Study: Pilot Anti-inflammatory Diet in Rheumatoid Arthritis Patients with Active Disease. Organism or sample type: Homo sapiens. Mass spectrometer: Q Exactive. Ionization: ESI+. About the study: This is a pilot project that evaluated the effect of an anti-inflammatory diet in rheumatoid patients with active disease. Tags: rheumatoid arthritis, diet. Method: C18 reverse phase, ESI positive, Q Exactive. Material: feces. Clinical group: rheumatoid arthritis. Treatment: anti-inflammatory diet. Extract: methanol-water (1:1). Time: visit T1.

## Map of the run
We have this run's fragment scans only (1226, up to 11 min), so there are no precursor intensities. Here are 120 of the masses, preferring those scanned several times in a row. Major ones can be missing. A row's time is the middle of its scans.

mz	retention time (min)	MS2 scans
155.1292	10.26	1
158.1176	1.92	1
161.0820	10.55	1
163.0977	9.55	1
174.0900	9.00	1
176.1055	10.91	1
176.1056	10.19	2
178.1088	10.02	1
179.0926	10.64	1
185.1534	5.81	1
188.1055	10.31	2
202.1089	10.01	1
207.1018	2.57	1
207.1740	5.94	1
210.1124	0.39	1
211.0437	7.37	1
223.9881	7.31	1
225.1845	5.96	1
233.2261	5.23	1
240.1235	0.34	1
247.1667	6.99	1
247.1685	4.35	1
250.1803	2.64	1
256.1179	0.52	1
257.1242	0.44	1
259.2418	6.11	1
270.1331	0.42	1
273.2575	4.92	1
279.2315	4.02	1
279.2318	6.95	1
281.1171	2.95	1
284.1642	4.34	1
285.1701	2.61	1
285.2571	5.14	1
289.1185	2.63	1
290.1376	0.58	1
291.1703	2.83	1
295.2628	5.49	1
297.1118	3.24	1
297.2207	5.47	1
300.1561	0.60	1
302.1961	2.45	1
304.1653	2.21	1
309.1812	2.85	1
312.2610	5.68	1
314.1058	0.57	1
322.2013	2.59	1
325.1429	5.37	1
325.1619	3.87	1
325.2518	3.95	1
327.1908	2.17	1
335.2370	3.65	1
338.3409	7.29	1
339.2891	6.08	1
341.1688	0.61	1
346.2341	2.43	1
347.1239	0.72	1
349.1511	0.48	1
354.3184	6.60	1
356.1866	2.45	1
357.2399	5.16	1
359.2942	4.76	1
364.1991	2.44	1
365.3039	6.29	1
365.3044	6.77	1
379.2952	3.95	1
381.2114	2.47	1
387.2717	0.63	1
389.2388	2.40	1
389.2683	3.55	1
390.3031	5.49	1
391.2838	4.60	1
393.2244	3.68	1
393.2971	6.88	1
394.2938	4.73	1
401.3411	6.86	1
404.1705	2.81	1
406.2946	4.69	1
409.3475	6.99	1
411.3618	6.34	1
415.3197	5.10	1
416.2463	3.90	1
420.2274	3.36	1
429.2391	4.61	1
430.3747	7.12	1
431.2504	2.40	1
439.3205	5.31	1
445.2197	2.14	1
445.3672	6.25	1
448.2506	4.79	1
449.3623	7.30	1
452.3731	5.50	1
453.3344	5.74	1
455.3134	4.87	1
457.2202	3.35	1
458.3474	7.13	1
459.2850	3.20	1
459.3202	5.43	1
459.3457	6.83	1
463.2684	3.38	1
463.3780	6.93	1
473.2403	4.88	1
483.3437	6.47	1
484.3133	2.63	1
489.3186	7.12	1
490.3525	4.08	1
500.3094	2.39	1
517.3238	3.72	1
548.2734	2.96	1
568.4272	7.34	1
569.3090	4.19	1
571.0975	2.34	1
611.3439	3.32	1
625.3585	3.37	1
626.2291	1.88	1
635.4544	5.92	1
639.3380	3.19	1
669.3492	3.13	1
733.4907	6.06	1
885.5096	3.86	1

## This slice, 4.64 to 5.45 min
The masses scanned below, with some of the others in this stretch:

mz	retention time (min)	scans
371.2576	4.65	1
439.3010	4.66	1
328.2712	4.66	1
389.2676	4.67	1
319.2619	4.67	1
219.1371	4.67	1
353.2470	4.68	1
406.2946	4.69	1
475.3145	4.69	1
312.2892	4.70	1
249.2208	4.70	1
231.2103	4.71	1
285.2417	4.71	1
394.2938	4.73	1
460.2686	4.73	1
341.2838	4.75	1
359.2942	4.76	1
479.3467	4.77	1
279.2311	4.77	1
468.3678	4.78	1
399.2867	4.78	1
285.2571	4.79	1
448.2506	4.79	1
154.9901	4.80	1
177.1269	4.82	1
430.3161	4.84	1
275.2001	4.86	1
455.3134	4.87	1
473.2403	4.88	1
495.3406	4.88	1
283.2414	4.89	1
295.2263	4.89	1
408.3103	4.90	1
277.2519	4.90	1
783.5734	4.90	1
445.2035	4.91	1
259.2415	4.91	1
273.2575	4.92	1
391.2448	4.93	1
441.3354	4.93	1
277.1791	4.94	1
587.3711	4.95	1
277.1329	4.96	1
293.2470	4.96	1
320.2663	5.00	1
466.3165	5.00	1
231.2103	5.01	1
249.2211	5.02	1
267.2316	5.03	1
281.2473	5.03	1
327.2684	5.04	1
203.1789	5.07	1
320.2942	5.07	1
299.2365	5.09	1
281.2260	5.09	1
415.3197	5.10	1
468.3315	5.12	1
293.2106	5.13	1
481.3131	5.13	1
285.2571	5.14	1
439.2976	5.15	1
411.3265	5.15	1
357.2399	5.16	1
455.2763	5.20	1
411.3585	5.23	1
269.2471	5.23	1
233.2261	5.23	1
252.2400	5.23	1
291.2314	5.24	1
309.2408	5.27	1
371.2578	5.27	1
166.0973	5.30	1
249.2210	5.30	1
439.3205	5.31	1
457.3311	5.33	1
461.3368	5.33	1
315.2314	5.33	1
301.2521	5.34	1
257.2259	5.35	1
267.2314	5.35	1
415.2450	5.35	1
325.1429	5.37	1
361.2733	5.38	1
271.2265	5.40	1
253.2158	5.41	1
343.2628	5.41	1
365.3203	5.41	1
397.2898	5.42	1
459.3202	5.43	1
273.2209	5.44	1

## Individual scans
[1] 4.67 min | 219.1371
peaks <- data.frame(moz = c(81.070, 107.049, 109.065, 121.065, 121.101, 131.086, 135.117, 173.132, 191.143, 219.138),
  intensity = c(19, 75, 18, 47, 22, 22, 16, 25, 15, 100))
The ion is C14H19O2+.
Assigned peaks:
  81.070 C6H9+
  107.049 C7H7O+
  109.065 C7H9O+
  121.065 C8H9O+ (C6H10O lost)
  121.101 C9H13+ (C5H6O2 lost)
  131.086 C10H11+ (C4H8O2 lost)
  135.117 C10H15+ (C4H4O2 lost)
  173.132 C13H17+ (CH2O2 lost)
  191.143 C13H19O+ (CO lost)
  219.138 precursor

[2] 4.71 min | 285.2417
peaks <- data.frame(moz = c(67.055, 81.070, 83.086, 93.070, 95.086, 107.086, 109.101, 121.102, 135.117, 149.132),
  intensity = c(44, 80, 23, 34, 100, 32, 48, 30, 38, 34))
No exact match. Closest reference: FA 18:2;O ([M+H]+ 297.2424), shifted by -12.0000 (-C). Formula C17H32O3, [M+H]+. Treat the relationship as a lead only.
Assigned peaks:
  67.055 C5H7+
  81.070 C6H9+
  83.086 C6H11+
  93.070 C7H9+
  95.086 C7H11+
  107.086 C8H11+
  109.101 C8H13+
  121.102 C9H13+
  135.117 C10H15+
  149.132 C11H17+

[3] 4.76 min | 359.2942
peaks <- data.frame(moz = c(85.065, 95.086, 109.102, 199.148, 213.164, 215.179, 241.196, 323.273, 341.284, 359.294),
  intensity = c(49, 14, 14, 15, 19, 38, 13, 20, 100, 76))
The ion is C24H39O2+. Likely class: Steroids and steroid derivatives.
Candidates, with the chance of each:
  CC(CCCO)C1CCC2=C3CCC4CC(O)CCC4(C)C3CC(O)C21C as [M+H-H2O]+: 0.17
  5beta-Cholane-3alpha,7alpha,12alpha,24-tetrol, CC(CCCO)C1CCC2C3C(O)CC4CC(O)CCC4(C)C3CC(O)C12C as [M+H-2H2O]+: 0.07
  none of these: 0.76
Assigned peaks:
  85.065 C5H9O+
  95.086 C7H11+
  109.102 C8H13+
  199.148 C15H19+
  213.164 C16H21+
  215.179 C16H23+
  241.196 C18H25+
  323.273 C24H35+ (2 H2O lost)
  341.284 C24H37O+ (H2O lost)
  359.294 precursor

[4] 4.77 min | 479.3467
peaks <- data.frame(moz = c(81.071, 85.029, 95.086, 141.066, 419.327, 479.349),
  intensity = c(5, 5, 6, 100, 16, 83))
Formula candidates: C27H47N2O5+, score 0.58. Assuming C27H47N2O5+: assigned product ions: 419.327 C25H43N2O3+, 141.066 C6H9N2O2+, 95.086 C7H11+, 85.029 C4H5O2+, 81.071 C6H9+. Mass differences fit C2H4O2 to 419.327.

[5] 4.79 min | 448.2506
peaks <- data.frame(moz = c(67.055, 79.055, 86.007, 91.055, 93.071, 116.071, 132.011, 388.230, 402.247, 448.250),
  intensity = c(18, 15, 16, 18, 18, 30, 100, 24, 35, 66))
Mass differences fit CH2O2 to 402.247, C2H4O2 to 388.230. By mass alone: 116.071 C5H10NO2+.

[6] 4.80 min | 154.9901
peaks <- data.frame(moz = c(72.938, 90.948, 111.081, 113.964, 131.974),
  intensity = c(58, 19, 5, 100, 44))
Reads as inorganic or metal-containing ion.

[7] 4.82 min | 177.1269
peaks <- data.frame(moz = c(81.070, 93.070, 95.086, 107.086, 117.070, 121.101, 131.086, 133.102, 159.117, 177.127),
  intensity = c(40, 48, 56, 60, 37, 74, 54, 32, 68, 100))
The ion is C12H17O+.
Assigned peaks:
  81.070 C6H9+ (C6H8O lost)
  93.070 C7H9+ (C5H8O lost)
  95.086 C7H11+ (C5H6O lost)
  107.086 C8H11+ (C4H6O lost)
  117.070 C9H9+ (C3H8O lost)
  121.101 C9H13+ (C3H4O lost)
  131.086 C10H11+ (C2H6O lost)
  133.102 C10H13+ (C2H4O lost)
  159.117 C12H15+ (H2O lost)
  177.127 precursor

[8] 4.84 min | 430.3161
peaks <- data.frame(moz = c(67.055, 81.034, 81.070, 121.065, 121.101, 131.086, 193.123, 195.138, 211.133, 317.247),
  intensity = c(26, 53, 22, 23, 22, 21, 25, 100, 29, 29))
Ion formula probably C23H44NO6+.
Assigned peaks:
  67.055 C5H7+
  81.034 C5H5O+
  81.070 C6H9+
  121.065 C8H9O+
  121.101 C9H13+
  131.086 C10H11+
  193.123 C12H17O2+
  195.138 C12H19O2+
  211.133 C12H19O3+
  317.247 C21H33O2+

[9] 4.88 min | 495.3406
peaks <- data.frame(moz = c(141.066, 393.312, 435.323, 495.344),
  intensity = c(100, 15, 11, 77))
Formula candidates: C27H47N2O6+, score 0.13. By mass alone: 141.066 C6H9N2O2+.

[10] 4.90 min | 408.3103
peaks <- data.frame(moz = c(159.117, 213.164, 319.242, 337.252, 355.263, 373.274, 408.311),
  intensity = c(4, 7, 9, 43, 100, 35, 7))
Tentatively 7alpha-hydroxy-3-oxo-5beta-cholan-24-oate, CC(CCC(=O)O)C1CCC2C3C(O)CC4CC(=O)CCC4(C)C3CCC12C or a related isomer (C24H38O4, [M+NH4]+). Likely class: Steroids and steroid derivatives.
Assigned peaks:
  159.117 C12H15+
  213.164 C16H21+
  319.242 C24H31+
  337.252 C24H33O+
  355.263 C24H35O2+ (2 H2O + NH3 lost)
  373.274 C24H37O3+ (H2O + NH3 lost)
  408.311 precursor

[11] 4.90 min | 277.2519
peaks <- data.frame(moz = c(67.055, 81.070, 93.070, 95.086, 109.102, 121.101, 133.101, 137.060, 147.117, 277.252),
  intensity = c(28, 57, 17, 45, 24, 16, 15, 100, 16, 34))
The ion is C19H33O+.
Candidates for C19H32O [M+H]+, with the chance of each:
  5alpha-Androstan-3beta-ol, CC12CCCC1C1CCC3CC(O)CCC3(C)C1CC2: 0.11
  none of these: 0.89
Assigned peaks:
  67.055 C5H7+
  81.070 C6H9+
  93.070 C7H9+
  95.086 C7H11+
  109.102 C8H13+
  121.101 C9H13+
  133.101 C10H13+
  147.117 C11H15+
  277.252 precursor

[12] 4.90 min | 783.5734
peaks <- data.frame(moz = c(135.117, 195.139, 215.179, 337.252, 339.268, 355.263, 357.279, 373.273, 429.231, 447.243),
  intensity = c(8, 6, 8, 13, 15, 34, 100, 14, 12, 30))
Tentatively CC(CCC(=O)O)C1CCC2C3C(O)CC4CC(OC(=O)CCC(C)C5CCC6C7C(O)CC8CC(O)CCC8(C)C7CC(O)C56C)CCC4(C)C3CCC12C or a related isomer (C48H78O8, [M+H]+). Likely class: Steroids and steroid derivatives.
Candidates for C48H78O8 [M+H]+, with the chance of each:
  CC(CCC(=O)O)C1CCC2C3C(O)CC4CC(OC(=O)CCC(C)C5CCC6C7C(O)CC8CC(O)CCC8(C)C7CC(O)C56C)CCC4(C)C3CCC12C: 0.35
  CC(CCC(=O)OC1CCC2(C)C(C1)CC(O)C1C2CC(O)C2(C)C(C(C)CCC(=O)O)CCC12)C1CCC2C3CCC4CC(O)CCC4(C)C3CC(O)C12C: 0.19
  CC(CCC(=O)OC(=O)CCC(C)C1CCC2C3C(O)CC4CC(O)CCC4(C)C3CC(O)C12C)C1CCC2C3C(O)CC4CC(O)CCC4(C)C3CCC12C: 0.14
  CC(CCC(=O)OC1CCC2(C)C(C1)CC(O)C1C2CC(O)C2(C)C(C(C)CCC(=O)O)CCC12)C1CCC2C3C(O)CC4CC(O)CCC4(C)C3CCC12C: 0.12
  none of these: 0.20
Assigned peaks:
  135.117 C10H15+
  195.139 C12H19O2+
  215.179 C16H23+
  339.268 C24H35O+
  355.263 C24H35O2+
  357.279 C24H37O2+
  373.273 C24H37O3+

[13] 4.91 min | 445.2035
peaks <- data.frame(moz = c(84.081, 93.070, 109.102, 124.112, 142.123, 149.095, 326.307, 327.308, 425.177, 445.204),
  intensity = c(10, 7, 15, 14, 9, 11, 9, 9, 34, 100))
By mass alone: 142.123 C8H16NO+, 124.112 C8H14N+, 109.102 C8H13+, 93.070 C7H9+, 84.081 C5H10N+. Commonly read as 84.081 (lysine or pipecolate immonium), though other structures fit.

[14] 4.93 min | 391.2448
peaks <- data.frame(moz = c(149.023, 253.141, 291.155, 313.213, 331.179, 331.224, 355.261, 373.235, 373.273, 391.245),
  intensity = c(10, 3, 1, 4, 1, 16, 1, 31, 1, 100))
Likely formula C21H36O5 ([M+Na]+, ion C21H36NaO5+).
Candidates for C21H36O5 [M+Na]+, with the chance of each:
  Carboprost, CCCCCC(C)(O)C=CC1C(O)CC(O)C1CC=CCCCC(=O)O: 0.17
  none of these: 0.83
Assigned peaks:
  149.023 C8H5O3+
  253.141 C12H22NaO4+
  313.213 C19H30NaO2+ (C2H6O3 lost)
  331.224 C19H32NaO3+ (C2H4O2 lost)
  373.235 C21H34NaO4+ (H2O lost)
  391.245 precursor

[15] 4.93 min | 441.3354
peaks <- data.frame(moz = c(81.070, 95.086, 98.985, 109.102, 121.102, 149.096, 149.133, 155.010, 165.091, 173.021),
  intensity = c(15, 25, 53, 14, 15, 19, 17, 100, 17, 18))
The ion is C29H45O3+. A better scan would help confirm this.

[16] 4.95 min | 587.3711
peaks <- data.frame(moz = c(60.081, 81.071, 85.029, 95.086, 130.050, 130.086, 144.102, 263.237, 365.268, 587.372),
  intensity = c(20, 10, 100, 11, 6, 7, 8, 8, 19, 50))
By mass alone: 144.102 C7H14NO2+, 130.086 C6H12NO2+, 130.050 C5H8NO3+, 95.086 C7H11+, 85.029 C4H5O2+, 81.071 C6H9+, 60.081 C3H10N+. Commonly read as 85.029 (the acylcarnitine marker), though other structures fit.

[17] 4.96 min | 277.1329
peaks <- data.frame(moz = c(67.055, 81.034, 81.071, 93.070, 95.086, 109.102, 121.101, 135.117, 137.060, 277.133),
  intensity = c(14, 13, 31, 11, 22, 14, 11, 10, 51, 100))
Formula candidates: C10H21N4O3S+, score 0.30. By mass alone: 135.117 C10H15+, 121.101 C9H13+, 109.102 C8H13+, 95.086 C7H11+, 93.070 C7H9+, 81.071 C6H9+, 81.034 C5H5O+, 67.055 C5H7+.

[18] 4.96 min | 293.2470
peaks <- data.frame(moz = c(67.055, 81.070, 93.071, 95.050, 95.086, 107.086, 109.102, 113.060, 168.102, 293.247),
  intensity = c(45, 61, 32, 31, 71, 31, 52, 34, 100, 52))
The ion is C19H33O2+.
Assigned peaks:
  67.055 C5H7+
  81.070 C6H9+
  93.071 C7H9+
  95.050 C6H7O+
  95.086 C7H11+
  107.086 C8H11+
  109.102 C8H13+
  113.060 C6H9O2+
  293.247 precursor

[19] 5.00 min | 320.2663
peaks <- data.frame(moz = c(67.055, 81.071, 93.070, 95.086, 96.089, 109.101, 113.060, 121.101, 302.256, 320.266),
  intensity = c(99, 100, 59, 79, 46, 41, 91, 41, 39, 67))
Ion formula probably C21H35O2+. The selected precursor is its M+1 isotope peak.

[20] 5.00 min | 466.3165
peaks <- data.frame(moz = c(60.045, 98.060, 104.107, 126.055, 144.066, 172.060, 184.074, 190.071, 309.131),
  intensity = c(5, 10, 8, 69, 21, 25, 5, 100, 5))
Formula candidates: C26H44NO6+, score 0.79. Assuming C26H44NO6+: assigned product ions: 190.071 C7H12NO5+, 172.060 C7H10NO4+, 144.066 C6H10NO3+, 126.055 C6H8NO2+, 104.107 C5H14NO+, 98.060 C5H8NO+, 60.045 C2H6NO+.

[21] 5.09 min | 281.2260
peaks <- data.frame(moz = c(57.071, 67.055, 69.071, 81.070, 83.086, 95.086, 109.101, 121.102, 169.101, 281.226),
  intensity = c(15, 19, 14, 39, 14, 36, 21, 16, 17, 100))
Ion formula probably C21H29+.
Assigned peaks:
  57.071 C4H9+
  67.055 C5H7+
  69.071 C5H9+
  81.070 C6H9+
  83.086 C6H11+
  95.086 C7H11+
  109.101 C8H13+
  121.102 C9H13+
  169.101 C13H13+
  281.226 precursor

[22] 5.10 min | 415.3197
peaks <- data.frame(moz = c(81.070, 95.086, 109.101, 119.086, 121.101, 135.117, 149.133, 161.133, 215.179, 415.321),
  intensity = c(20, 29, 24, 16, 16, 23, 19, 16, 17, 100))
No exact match. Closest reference: ChenoDeoxyCholic acid, CC(CCC(=O)O)C1CCC2C3C(O)CC4CC(O)CCC4(C)C3CCC12C ([M+H-2H2O]+ 357.2788), shifted by +58.0419 (+C3H6O). That gives C27H43O3+. The scaffold is a hypothesis.
Assigned peaks:
  81.070 C6H9+
  95.086 C7H11+
  109.101 C8H13+
  119.086 C9H11+
  121.101 C9H13+
  135.117 C10H15+
  149.133 C11H17+
  161.133 C12H17+
  215.179 C16H23+
  415.321 precursor

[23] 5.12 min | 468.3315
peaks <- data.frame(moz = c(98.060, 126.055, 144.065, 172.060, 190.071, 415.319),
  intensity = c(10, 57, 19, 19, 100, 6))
By mass alone: 144.065 C6H10NO3+, 126.055 C6H8NO2+, 98.060 C5H8NO+.

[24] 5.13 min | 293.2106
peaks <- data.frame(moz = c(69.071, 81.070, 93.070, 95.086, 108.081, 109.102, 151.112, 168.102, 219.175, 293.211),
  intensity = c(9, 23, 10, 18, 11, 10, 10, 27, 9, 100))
The ion is C18H29O3+.
Assigned peaks:
  69.071 C5H9+
  81.070 C6H9+
  93.070 C7H9+
  95.086 C7H11+
  109.102 C8H13+
  151.112 C10H15O+
  219.175 C15H23O+ (C3H6O2 lost)
  293.211 precursor

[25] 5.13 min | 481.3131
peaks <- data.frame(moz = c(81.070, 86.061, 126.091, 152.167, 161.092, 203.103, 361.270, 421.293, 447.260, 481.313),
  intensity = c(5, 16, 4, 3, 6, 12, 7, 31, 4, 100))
Formula candidates: C23H41N6O5+, score 0.14. Mass differences fit C2H4O2 to 421.293. By mass alone: 161.092 C6H13N2O3+, 126.091 C7H12NO+, 86.061 C4H8NO+, 81.070 C6H9+.

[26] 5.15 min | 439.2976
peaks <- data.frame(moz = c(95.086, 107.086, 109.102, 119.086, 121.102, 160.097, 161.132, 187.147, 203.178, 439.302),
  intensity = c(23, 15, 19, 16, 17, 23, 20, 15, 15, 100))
By mass alone: 161.132 C12H17+, 121.102 C9H13+, 119.086 C9H11+, 109.102 C8H13+, 107.086 C8H11+, 95.086 C7H11+.

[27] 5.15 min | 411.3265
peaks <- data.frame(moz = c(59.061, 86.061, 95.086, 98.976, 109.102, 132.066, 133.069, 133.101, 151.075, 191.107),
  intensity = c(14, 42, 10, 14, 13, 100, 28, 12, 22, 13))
Ion formula probably C28H43O2+. A better scan would help confirm this. Much of the strong signal is not assigned to this ion.

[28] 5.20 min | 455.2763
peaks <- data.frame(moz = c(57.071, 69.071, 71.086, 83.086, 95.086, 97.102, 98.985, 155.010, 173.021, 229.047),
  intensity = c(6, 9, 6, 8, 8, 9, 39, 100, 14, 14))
Likely formula C21H43O8P ([M+H]+, ion C21H44O8P+). Likely class: Glycerophospholipids.
Assigned peaks:
  57.071 C4H9+
  69.071 C5H9+
  71.086 C5H11+
  83.086 C6H11+
  95.086 C7H11+
  97.102 C7H13+
  98.985 H4O4P+
  155.010 C3H8O5P+
  173.021 C3H10O6P+
  229.047 C6H14O7P+

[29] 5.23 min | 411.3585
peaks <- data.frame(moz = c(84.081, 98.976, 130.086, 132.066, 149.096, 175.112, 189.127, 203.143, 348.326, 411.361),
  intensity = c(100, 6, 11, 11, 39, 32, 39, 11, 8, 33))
Ion formula probably C24H47N2O3+. A better scan would help confirm this.
Assigned peaks:
  84.081 C5H10N+
  130.086 C6H12NO2+
  132.066 C5H10NO3+
  149.096 C10H13O+
  175.112 C12H15O+
  189.127 C13H17O+
  203.143 C14H19O+
  348.326 C23H42NO+ (CH5NO2 lost)
  411.361 precursor

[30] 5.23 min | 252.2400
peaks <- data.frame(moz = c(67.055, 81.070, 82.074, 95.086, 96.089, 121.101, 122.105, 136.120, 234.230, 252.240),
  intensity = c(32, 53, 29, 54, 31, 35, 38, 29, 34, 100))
Mass differences fit H2O to 234.230.

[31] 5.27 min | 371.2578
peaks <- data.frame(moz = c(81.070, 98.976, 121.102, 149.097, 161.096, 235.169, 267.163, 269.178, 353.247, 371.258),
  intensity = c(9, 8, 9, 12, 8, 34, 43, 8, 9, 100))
The ion is C24H35O3+. Likely class: Steroids and steroid derivatives.
Assigned peaks:
  81.070 C6H9+
  121.102 C9H13+
  149.097 C10H13O+
  161.096 C11H13O+
  235.169 C15H23O2+
  353.247 C24H33O2+ (H2O lost)
  371.258 precursor

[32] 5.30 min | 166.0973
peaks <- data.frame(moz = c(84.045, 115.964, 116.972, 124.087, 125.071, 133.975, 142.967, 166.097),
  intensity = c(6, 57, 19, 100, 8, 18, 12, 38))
The ion is C8H12N3O+. A better scan would help confirm this.

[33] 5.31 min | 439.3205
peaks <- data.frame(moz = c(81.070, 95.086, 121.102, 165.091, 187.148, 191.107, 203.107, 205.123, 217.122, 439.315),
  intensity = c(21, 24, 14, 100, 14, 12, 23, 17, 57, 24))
The ion is C29H43O3+. Likely class: Prenol lipids.
Candidates, with the chance of each:
  CC(=CCCC(C)=CCCC1(C)CCc2c(C)c(O)c(C)c(C)c2O1)CCC=C(CO)CO as [M+H-H2O]+: 0.15
  CC(=CCCC(C)=CCCC1(C)CCc2c(C)c(O)c(C)c(C)c2O1)CCC=C1COC1 as [M+H]+: 0.04
  CC(=CCCC(C)=CCCC(C)(O)CCc1c(C)c(O)c(C)c(C)c1O)CCC=C1COC1 as [M+H-H2O]+: 0.04
  none of these: 0.77
Assigned peaks:
  81.070 C6H9+
  95.086 C7H11+
  121.102 C9H13+
  165.091 C10H13O2+
  187.148 C14H19+
  191.107 C12H15O2+
  203.107 C13H15O2+
  205.123 C13H17O2+
  217.122 C14H17O2+

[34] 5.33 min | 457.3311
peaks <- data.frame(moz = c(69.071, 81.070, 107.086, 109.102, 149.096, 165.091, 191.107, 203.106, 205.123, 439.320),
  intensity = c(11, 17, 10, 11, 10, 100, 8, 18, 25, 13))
The ion is C29H45O4+. Likely class: Prenol lipids.
Assigned peaks:
  69.071 C5H9+
  81.070 C6H9+
  107.086 C8H11+
  109.102 C8H13+
  149.096 C10H13O+
  165.091 C10H13O2+
  191.107 C12H15O2+
  203.106 C13H15O2+
  205.123 C13H17O2+
  439.320 C29H43O3+ (H2O lost)

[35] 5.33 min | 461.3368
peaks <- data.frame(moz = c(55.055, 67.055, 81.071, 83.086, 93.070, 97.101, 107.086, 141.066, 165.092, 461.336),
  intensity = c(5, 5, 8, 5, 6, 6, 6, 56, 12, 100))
Ion formula probably C27H45N2O4+.
Assigned peaks:
  55.055 C4H7+
  67.055 C5H7+
  81.071 C6H9+
  83.086 C6H11+
  93.070 C7H9+
  97.101 C7H13+
  107.086 C8H11+
  141.066 C6H9N2O2+
  165.092 C10H13O2+
  461.336 precursor

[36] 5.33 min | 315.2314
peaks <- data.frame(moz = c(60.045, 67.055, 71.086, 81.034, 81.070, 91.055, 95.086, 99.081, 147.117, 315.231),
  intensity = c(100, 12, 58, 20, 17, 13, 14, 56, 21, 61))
The ion is C21H31O2+.
Assigned peaks:
  67.055 C5H7+
  71.086 C5H11+
  81.034 C5H5O+
  81.070 C6H9+
  91.055 C7H7+
  95.086 C7H11+
  99.081 C6H11O+
  147.117 C11H15+
  315.231 precursor

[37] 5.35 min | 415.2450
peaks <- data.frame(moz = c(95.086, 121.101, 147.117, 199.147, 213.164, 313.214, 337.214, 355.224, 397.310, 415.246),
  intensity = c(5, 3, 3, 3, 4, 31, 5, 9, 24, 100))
Likely formula C23H36O5 ([M+Na]+, ion C23H36NaO5+).
Assigned peaks:
  95.086 C7H11+
  121.101 C9H13+
  147.117 C11H15+
  213.164 C16H21+
  313.214 C19H30NaO2+
  337.214 C21H30NaO2+ (C2H6O3 lost)
  355.224 C21H32NaO3+ (C2H4O2 lost)
  415.246 precursor

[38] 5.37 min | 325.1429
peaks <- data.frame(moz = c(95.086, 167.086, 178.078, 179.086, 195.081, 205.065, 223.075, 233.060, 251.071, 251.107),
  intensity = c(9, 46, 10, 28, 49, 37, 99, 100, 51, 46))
Likely formula C20H20O4 ([M+H]+, ion C20H21O4+).
Candidates for C20H20O4 [M+H]+, with the chance of each:
  diethyl (E)-2,3-diphenylbut-2-enedioate, CCOC(=O)C(=C(C(=O)OCC)c1ccccc1)c1ccccc1: 0.34
  none of these: 0.66
Assigned peaks:
  95.086 C7H11+
  167.086 C13H11+
  178.078 C14H10+•
  179.086 C14H11+
  195.081 C14H11O+
  205.065 C15H9O+
  223.075 C15H11O2+
  251.071 C16H11O3+ (C4H10O lost)
  251.107 C17H15O2+ (C3H6O2 lost)

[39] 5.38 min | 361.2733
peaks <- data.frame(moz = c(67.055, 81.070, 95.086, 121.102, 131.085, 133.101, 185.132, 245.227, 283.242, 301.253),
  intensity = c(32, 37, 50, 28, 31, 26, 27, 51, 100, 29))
The ion is C23H37O3+.
Assigned peaks:
  67.055 C5H7+
  81.070 C6H9+
  95.086 C7H11+
  121.102 C9H13+
  131.085 C10H11+
  133.101 C10H13+
  185.132 C14H17+
  245.227 C18H29+
  283.242 C21H31+ (C2H6O3 lost)
  301.253 C21H33O+ (C2H4O2 lost)

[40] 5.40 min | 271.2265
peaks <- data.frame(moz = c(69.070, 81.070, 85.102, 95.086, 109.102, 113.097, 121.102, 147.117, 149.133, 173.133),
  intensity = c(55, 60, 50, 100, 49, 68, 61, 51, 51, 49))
Likely formula C16H30O3 ([M+H]+, ion C16H31O3+).
Assigned peaks:
  69.070 C5H9+
  81.070 C6H9+
  85.102 C6H13+
  95.086 C7H11+
  109.102 C8H13+
  113.097 C7H13O+
  121.102 C9H13+
  147.117 C11H15+
  149.133 C11H17+
  173.133 C13H17+

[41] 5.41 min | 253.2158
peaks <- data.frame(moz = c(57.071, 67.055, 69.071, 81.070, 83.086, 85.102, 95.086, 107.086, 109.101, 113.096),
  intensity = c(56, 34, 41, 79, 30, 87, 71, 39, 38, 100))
Appears at about the same time as scan 40, and the two masses fit one molecule, C16H30O3, as [M+H]+ there and [M+H-H2O]+ here. The ion is then C16H29O2+.
Assigned peaks:
  57.071 C4H9+
  67.055 C5H7+
  69.071 C5H9+
  81.070 C6H9+
  83.086 C6H11+
  85.102 C6H13+
  95.086 C7H11+
  107.086 C8H11+
  109.101 C8H13+
  113.096 C7H13O+

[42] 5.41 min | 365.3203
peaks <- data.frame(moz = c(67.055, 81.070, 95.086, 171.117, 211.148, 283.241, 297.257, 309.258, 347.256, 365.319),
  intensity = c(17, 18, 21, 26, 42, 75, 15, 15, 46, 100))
Ion formula probably C27H41+. The call may need more than this one scan.
Candidates for C27H44O2 [M+H-2H2O]+, with the chance of each:
  CC(C)CC=CC(C)C1C(O)CC2C3CC=C4CC(O)CCC4(C)C3CCC21C: 0.14
  CC(C)=CCC(O)C(C)C1CCC2C3CC=C4CC(O)CCC4(C)C3CCC12C: 0.03
  none of these: 0.83
Assigned peaks:
  67.055 C5H7+
  81.070 C6H9+
  95.086 C7H11+
  171.117 C13H15+
  211.148 C16H19+
  283.241 C21H31+ (C6H10 lost)
  297.257 C22H33+ (C5H8 lost)
  309.258 C23H33+ (C4H8 lost)
  365.319 precursor

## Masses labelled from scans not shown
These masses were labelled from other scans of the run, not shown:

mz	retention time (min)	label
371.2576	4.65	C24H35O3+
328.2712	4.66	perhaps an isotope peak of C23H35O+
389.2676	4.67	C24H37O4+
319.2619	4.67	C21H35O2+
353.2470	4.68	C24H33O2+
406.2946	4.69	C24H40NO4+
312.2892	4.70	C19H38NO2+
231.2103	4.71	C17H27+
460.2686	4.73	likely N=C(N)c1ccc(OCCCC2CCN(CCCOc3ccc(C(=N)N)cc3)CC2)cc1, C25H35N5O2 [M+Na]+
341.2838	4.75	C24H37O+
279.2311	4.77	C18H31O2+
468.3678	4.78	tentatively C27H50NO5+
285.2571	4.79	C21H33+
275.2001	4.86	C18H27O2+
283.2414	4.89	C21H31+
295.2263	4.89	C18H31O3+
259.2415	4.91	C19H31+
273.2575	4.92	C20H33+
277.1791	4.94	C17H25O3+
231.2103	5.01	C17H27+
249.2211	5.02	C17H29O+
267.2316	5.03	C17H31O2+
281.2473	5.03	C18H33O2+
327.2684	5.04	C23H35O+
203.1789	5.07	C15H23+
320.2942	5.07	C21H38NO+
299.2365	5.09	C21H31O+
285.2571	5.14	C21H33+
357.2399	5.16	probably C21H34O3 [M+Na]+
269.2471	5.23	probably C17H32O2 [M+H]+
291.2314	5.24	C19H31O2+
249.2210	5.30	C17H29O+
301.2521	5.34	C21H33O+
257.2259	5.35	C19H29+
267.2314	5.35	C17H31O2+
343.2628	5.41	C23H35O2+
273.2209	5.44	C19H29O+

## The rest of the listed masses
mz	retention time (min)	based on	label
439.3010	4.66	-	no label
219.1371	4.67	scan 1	C14H19O2+
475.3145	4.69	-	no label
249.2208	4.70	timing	probably [M+H-2H2O]+ of the molecule that gives 285.2417 (C17H32O3)
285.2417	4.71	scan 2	probably C17H32O3 [M+H]+
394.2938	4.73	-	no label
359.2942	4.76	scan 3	C24H39O2+
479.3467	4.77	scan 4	no label
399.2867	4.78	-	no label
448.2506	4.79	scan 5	no label
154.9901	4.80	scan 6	probably an inorganic or metal-containing ion
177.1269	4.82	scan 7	C12H17O+
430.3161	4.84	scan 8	tentatively C23H44NO6+
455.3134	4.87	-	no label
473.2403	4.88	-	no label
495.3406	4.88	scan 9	no label
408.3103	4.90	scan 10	tentatively 7alpha-hydroxy-3-oxo-5beta-cholan-24-oate or an isomer, C24H38O4 [M+NH4]+
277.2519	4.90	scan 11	C19H33O+
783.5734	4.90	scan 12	tentatively CC(CCC(=O)O)C1CCC2C3C(O)CC4CC(OC(=O)CCC(C)C5CCC6C7C(O)CC8CC(O)CCC8(C)C7CC(O)C56C)CCC4(C)C3CCC12C or an isomer, C48H78O8 [M+H]+
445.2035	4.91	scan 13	no label
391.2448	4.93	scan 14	probably C21H36O5 [M+Na]+
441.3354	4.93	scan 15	probably C29H45O3+
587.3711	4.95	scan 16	no label
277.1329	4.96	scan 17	no label
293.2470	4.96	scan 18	C19H33O2+
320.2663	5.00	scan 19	perhaps an isotope peak of C21H35O2+
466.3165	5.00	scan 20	no label
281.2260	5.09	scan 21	tentatively C21H29+
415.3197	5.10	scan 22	C27H43O3+
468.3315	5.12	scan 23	no label
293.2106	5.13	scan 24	C18H29O3+
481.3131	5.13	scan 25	no label
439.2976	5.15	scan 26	no label
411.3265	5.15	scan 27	tentatively C28H43O2+ (the spectrum may be mixed)
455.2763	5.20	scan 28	probably C21H43O8P [M+H]+
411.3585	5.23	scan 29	tentatively C24H47N2O3+
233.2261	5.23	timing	probably [M+H-2H2O]+ of the molecule that gives 269.2471 (C17H32O2)
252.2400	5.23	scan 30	no label
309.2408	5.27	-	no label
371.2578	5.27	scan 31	C24H35O3+
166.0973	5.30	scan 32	probably C8H12N3O+
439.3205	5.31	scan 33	C29H43O3+
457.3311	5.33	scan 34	C29H45O4+
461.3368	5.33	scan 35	tentatively C27H45N2O4+
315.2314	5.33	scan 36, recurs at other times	C21H31O2+ (perhaps background, or a peak's tail)
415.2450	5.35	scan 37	probably C23H36O5 [M+Na]+
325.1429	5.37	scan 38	probably C20H20O4 [M+H]+
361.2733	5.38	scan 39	C23H37O3+
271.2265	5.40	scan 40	probably C16H30O3 [M+H]+
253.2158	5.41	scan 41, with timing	probably [M+H-H2O]+ of the molecule that gives 271.2265 (C16H30O3)
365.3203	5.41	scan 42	tentatively C27H41+
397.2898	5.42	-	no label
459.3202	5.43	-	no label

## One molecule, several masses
- At 4.71 min, 2 masses probably come from one molecule, C17H32O3: 285.2417 [M+H]+ and 249.2208 [M+H-2H2O]+.
- At 5.23 min, 2 masses probably come from one molecule, C17H32O2: 269.2471 [M+H]+ and 233.2261 [M+H-2H2O]+.
- At 5.40 min, 2 masses probably come from one molecule, C16H30O3: 271.2265 [M+H]+ and 253.2158 [M+H-H2O]+.